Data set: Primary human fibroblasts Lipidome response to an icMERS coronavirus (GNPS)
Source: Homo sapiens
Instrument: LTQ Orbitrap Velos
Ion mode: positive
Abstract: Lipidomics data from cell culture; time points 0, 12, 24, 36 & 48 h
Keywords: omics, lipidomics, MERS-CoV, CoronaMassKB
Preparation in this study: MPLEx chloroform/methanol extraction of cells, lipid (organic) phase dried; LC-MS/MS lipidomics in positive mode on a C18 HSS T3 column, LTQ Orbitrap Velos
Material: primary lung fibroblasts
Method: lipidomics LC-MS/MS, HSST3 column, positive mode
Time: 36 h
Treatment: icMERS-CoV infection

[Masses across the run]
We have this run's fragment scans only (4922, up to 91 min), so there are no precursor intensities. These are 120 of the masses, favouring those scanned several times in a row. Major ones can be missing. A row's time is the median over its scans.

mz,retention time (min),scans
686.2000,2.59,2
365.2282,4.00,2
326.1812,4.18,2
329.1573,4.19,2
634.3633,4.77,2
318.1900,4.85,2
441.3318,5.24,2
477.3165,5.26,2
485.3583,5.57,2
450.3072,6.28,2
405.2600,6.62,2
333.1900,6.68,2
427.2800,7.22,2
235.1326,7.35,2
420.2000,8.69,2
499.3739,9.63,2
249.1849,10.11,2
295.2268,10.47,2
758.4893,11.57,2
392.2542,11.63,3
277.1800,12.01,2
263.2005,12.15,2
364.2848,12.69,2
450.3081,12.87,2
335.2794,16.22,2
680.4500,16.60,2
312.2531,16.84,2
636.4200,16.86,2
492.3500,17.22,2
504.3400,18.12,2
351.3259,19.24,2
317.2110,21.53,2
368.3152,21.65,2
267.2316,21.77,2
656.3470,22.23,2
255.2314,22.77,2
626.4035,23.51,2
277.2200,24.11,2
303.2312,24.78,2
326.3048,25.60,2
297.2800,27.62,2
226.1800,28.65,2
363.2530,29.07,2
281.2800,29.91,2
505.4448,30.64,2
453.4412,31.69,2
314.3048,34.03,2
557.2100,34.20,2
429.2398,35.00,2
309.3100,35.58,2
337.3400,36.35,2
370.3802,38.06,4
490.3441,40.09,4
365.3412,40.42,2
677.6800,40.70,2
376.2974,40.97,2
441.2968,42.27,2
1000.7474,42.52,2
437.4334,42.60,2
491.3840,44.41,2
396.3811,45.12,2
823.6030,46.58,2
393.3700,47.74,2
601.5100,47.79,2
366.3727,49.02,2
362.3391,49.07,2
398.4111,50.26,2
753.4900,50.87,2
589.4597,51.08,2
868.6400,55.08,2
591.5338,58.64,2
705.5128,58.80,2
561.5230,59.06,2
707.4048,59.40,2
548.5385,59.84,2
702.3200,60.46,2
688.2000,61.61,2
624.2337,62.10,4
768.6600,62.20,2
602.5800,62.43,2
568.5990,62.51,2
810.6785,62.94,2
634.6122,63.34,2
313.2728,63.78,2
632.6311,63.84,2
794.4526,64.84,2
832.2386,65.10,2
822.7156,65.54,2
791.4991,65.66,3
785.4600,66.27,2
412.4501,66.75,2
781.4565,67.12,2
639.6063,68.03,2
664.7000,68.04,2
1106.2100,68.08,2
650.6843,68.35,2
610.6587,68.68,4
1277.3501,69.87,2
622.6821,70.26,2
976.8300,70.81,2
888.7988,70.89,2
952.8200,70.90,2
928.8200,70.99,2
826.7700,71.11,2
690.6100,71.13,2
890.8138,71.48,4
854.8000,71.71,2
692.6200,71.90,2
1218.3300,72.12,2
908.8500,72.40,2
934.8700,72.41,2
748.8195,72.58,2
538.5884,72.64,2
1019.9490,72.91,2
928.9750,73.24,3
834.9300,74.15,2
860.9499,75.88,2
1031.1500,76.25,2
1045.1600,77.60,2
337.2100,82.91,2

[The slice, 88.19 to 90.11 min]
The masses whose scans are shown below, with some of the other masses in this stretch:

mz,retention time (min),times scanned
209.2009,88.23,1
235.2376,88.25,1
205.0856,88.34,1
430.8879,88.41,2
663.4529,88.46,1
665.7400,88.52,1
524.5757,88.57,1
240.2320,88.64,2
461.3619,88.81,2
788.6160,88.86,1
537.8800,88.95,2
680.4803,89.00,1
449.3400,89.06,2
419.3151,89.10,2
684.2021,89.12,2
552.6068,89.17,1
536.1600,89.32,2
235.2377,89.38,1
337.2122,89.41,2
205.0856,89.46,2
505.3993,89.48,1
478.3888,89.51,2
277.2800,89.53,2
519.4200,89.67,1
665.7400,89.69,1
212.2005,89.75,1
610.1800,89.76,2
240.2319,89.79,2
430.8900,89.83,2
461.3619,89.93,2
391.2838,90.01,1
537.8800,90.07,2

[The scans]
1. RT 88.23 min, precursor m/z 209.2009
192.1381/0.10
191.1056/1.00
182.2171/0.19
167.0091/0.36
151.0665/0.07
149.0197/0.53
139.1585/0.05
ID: Composition C13H25N2+; not identified further. This scan alone may not settle the call. Much of the strong signal is not assigned to this ion.

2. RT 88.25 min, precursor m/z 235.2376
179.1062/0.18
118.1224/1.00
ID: Composition C12H31N2O2+; not identified further.
Annotated peaks: 118.1224 C6H16NO+

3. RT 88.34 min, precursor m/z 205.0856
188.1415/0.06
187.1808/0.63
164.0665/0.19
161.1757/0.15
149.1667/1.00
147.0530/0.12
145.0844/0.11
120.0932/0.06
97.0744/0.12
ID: Ion formula probably C12H13O3+. This scan alone may not settle the call. Much of the strong signal is not assigned to this ion.

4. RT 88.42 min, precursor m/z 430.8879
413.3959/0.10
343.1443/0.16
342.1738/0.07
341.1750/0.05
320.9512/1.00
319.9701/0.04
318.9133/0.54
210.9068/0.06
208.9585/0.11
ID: Likely inorganic or metal-containing ion. This scan alone may not settle the call.

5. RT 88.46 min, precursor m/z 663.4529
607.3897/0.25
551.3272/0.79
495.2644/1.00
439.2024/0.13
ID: Likely Tris(2,4-di-tert-butylphenyl)phosphate, CC(C)(C)c1ccc(OP(=O)(Oc2ccc(C(C)(C)C)cc2C(C)(C)C)Oc2ccc(C(C)(C)C)cc2C(C)(C)C)c(C(C)(C)C)c1 or a close isomer (C42H63O4P, [M+H]+).
Possible structures for C42H63O4P [M+H]+ (probability): Tris(2,4-di-tert-butylphenyl)phosphate, CC(C)(C)c1ccc(OP(=O)(Oc2ccc(C(C)(C)C)cc2C(C)(C)C)Oc2ccc(C(C)(C)C)cc2C(C)(C)C)c(C(C)(C)C)c1 (49%) | tris(3,5-ditert-butylphenyl) phosphate, CC(C)(C)c1cc(OP(=O)(Oc2cc(C(C)(C)C)cc(C(C)(C)C)c2)Oc2cc(C(C)(C)C)cc(C(C)(C)C)c2)cc(C(C)(C)C)c1 (4%) | other (47%)
Annotated peaks: 607.3897 C38H56O4P+ | 551.3272 C34H48O4P+ | 495.2644 C30H40O4P+ | 439.2024 C26H32O4P+

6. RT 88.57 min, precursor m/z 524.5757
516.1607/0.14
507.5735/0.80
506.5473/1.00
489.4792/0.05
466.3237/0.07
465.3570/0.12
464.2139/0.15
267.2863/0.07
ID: Ion formula probably C35H74NO+.

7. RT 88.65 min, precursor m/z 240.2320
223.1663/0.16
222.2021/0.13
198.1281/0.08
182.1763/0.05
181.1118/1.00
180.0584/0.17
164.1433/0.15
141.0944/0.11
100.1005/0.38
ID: Ion formula probably C15H30NO+. This scan alone may not settle the call. Much of the strong signal is not assigned to this ion.

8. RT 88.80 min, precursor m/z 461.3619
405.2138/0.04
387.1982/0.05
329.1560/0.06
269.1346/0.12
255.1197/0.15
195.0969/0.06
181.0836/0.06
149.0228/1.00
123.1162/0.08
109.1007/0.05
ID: C29H49O4+; most likely C29H48O4 as [M+H]+. No structure assigned. This scan alone may not settle the call.
Possible structures for C29H48O4 [M+H]+ (probability): 1-O-decyl 2-O-undecyl benzene-1,2-dicarboxylate, CCCCCCCCCCCOC(=O)c1ccccc1C(=O)OCCCCCCCCCC (18%) | 2-henicosoxycarbonylbenzoic acid, CCCCCCCCCCCCCCCCCCCCCOC(=O)c1ccccc1C(=O)O (7%) | 1-O-decyl 2-O-(9-methyldecyl) benzene-1,2-dicarboxylate, CCCCCCCCCCOC(=O)c1ccccc1C(=O)OCCCCCCCCC(C)C (3%) | other (72%)
Annotated peaks: 149.0228 C8H5O3+ | 123.1162 C9H15+ | 109.1007 C8H13+

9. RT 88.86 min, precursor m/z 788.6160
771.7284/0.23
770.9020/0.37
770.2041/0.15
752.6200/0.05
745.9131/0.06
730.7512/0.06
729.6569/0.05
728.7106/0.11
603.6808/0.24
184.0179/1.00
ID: Ion formula probably C44H87NO8P+. This scan alone may not settle the call. Much of the strong signal is not assigned to this ion.

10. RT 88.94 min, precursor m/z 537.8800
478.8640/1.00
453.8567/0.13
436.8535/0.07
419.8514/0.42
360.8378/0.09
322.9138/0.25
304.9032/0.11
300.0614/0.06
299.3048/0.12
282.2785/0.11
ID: Likely inorganic or metal-containing ion.

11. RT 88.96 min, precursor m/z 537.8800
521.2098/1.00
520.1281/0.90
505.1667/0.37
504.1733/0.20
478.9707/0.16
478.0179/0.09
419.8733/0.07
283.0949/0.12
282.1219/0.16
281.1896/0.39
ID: Likely inorganic or metal-containing ion. This scan alone may not settle the call.

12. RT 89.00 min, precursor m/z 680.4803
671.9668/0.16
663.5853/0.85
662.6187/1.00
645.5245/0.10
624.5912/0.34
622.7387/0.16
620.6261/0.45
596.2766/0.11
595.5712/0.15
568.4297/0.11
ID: Ion formula probably C42H67NO4P+. This ion alone may not settle the call. Much of the strong signal is not assigned to this ion.

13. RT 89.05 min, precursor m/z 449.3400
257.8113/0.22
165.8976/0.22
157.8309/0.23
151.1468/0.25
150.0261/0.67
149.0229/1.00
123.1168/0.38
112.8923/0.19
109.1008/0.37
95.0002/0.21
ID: By mass alone: 123.1168 C9H15+, 109.1008 C8H13+. No formula scored well. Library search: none.

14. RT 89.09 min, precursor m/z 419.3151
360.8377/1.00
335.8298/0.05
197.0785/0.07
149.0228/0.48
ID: C26H43O4+; most likely C26H42O4 as [M+H]+. No structure assigned. Much of the strong signal is not assigned to this ion.

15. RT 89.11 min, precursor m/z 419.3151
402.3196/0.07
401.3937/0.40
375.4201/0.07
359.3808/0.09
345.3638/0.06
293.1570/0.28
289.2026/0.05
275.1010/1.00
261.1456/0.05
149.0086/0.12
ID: Ion formula probably C26H43O4+. This scan alone may not settle the call. Much of the strong signal is not assigned to this ion.

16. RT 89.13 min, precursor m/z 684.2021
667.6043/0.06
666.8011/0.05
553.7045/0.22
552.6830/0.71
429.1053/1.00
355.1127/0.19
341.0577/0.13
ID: Likely siloxane background ion. This scan alone may not settle the call.

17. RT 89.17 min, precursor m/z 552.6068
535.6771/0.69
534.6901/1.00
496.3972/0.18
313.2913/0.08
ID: Ion formula probably C37H78NO+.

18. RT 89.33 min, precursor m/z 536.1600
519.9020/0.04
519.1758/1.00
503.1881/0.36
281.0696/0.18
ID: Likely siloxane background ion. This scan alone may not settle the call.

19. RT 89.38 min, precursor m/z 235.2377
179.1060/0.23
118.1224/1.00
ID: Composition C12H31N2O2+; not identified further.
Annotated peaks: 118.1224 C6H16NO+

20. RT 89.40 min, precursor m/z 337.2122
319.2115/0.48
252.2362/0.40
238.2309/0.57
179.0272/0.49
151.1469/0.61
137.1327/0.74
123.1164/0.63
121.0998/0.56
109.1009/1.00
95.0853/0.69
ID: Ion formula probably C18H29N2O4+.
Annotated peaks: 151.1469 C11H19+ | 137.1327 C10H17+ | 123.1164 C9H15+ | 121.0998 C9H13+ | 109.1009 C8H13+ | 95.0853 C7H11+

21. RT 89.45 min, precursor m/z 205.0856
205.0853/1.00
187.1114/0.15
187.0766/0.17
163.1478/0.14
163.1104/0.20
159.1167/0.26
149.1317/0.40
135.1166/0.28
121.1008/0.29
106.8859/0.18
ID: Ion formula probably C12H13O3+. The call may need more than this one scan.

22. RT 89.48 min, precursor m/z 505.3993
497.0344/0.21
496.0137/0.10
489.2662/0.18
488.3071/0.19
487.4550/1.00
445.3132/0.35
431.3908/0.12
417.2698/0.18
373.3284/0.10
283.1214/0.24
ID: Ion formula probably C30H53N2O4+. This scan alone may not settle the call. Much of the strong signal is not assigned to this ion.

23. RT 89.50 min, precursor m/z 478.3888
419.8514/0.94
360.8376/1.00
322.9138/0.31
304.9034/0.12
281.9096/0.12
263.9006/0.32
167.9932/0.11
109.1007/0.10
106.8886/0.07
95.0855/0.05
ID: Ion formula probably C29H52NO4+. This ion alone may not settle the call. Much of the strong signal is not assigned to this ion.

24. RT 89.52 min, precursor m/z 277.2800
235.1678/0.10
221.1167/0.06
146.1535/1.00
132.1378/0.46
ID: No formula scored well. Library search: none.

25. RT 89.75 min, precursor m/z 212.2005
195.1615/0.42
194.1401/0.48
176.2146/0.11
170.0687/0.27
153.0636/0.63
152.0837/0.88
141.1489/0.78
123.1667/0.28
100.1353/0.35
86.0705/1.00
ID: Ion formula probably C13H26NO+. Much of the strong signal is not assigned to this ion.

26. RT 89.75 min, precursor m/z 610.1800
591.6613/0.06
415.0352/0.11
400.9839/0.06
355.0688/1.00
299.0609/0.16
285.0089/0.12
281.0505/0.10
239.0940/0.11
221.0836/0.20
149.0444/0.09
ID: Likely siloxane background ion. This scan alone may not settle the call.

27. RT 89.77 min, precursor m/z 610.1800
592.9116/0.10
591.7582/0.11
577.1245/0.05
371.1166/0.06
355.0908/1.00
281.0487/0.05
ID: Likely siloxane background ion. This scan alone may not settle the call.

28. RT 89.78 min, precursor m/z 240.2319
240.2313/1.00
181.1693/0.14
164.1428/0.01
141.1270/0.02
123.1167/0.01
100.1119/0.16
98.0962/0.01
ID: Ion formula probably C15H30NO+.
Annotated peaks: 240.2313 precursor | 141.1270 C9H17O+ | 123.1167 C9H15+ | 100.1119 C6H14N+ | 98.0962 C6H12N+

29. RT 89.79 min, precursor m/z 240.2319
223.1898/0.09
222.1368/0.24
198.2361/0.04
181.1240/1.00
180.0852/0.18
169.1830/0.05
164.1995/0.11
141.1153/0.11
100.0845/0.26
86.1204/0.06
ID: Ion formula probably C15H30NO+. This scan alone may not settle the call. Much of the strong signal is not assigned to this ion.

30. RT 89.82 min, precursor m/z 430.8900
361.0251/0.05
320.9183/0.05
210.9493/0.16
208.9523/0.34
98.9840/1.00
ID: Likely inorganic or metal-containing ion.

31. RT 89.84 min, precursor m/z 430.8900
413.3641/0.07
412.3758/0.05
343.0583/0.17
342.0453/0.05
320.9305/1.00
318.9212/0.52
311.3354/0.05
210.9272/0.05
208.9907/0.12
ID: Likely inorganic or metal-containing ion. This scan alone may not settle the call.

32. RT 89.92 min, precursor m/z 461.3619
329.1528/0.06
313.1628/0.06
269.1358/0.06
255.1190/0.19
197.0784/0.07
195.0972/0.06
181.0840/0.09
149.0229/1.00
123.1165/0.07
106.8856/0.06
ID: C29H49O4+; most likely C29H48O4 as [M+H]+. No structure assigned. This scan alone may not settle the call.
Possible structures for C29H48O4 [M+H]+ (probability): 1-O-decyl 2-O-undecyl benzene-1,2-dicarboxylate, CCCCCCCCCCCOC(=O)c1ccccc1C(=O)OCCCCCCCCCC (11%) | 2-henicosoxycarbonylbenzoic acid, CCCCCCCCCCCCCCCCCCCCCOC(=O)c1ccccc1C(=O)O (10%) | other (79%)
Annotated peaks: 149.0229 C8H5O3+ | 123.1165 C9H15+

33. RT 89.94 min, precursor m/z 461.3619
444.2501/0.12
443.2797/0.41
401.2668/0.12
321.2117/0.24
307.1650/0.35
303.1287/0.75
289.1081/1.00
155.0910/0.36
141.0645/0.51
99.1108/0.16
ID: Composition C29H49O4+; not identified further. This scan alone may not settle the call. Much of the strong signal is not assigned to this ion.

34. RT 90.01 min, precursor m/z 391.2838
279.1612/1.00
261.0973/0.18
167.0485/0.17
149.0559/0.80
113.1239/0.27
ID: Likely siloxane background ion. This scan alone may not settle the call.

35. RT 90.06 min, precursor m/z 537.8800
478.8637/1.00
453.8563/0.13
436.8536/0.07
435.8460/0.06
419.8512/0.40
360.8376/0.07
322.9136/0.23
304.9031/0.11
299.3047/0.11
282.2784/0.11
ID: Likely inorganic or metal-containing ion.

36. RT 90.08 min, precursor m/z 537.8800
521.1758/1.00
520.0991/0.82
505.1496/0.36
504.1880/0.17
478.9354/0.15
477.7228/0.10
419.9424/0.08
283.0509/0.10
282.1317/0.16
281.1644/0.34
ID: Likely inorganic or metal-containing ion. This scan alone may not settle the call.

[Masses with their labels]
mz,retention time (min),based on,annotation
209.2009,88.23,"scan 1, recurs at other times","probably C13H25N2+ (the spectrum may be mixed) (perhaps background, or a peak's tail)"
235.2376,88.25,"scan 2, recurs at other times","C12H31N2O2+ (perhaps background, or a peak's tail)"
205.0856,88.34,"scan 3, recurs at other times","tentatively C12H13O3+ (the spectrum may be mixed) (perhaps background, or a peak's tail)"
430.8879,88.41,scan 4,probably an inorganic or metal-containing ion
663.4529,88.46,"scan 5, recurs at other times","likely Tris(2,4-di-tert-butylphenyl)phosphate or an isomer, C42H63O4P [M+H]+, usually a lab contaminant (perhaps background, or a peak's tail)"
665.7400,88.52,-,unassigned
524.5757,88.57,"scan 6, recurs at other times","tentatively C35H74NO+ (perhaps background, or a peak's tail)"
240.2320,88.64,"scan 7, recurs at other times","tentatively C15H30NO+ (the spectrum may be mixed) (perhaps background, or a peak's tail)"
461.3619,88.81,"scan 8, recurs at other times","probably C29H48O4 [M+H]+ (perhaps background, or a peak's tail)"
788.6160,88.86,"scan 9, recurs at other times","tentatively C44H87NO8P+ (the spectrum may be mixed) (perhaps background, or a peak's tail)"
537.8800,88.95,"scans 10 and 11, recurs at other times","probably an inorganic or metal-containing ion (perhaps background, or a peak's tail)"
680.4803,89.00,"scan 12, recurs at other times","tentatively C42H67NO4P+ (the spectrum may be mixed) (perhaps background, or a peak's tail)"
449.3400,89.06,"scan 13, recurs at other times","unassigned (perhaps background, or a peak's tail)"
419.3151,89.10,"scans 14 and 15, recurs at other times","probably C26H42O4 [M+H]+ (the spectrum may be mixed) (perhaps background, or a peak's tail)"
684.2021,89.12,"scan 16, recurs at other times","probably a siloxane background ion (perhaps background, or a peak's tail)"
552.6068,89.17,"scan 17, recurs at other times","tentatively C37H78NO+ (perhaps background, or a peak's tail)"
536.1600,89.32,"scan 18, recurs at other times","probably a siloxane background ion (perhaps background, or a peak's tail)"
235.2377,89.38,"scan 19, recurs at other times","C12H31N2O2+ (perhaps background, or a peak's tail)"
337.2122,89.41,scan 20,tentatively C18H29N2O4+
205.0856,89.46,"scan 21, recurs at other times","tentatively C12H13O3+ (perhaps background, or a peak's tail)"
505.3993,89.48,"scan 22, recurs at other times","tentatively C30H53N2O4+ (the spectrum may be mixed) (perhaps background, or a peak's tail)"
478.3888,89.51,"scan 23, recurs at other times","tentatively C29H52NO4+ (the spectrum may be mixed) (perhaps background, or a peak's tail)"
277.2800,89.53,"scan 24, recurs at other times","unassigned (perhaps background, or a peak's tail)"
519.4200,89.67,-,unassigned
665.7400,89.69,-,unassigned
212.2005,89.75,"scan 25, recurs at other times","tentatively C13H26NO+ (the spectrum may be mixed) (perhaps background, or a peak's tail)"
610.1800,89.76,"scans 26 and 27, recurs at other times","probably a siloxane background ion (perhaps background, or a peak's tail)"
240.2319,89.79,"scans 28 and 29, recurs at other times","tentatively C15H30NO+ (perhaps background, or a peak's tail)"
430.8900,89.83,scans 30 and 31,probably an inorganic or metal-containing ion
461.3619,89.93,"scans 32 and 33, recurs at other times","probably C29H48O4 [M+H]+ (perhaps background, or a peak's tail)"
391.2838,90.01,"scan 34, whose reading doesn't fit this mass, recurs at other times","unassigned (perhaps background, or a peak's tail)"
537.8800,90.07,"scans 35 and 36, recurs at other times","probably an inorganic or metal-containing ion (perhaps background, or a peak's tail)"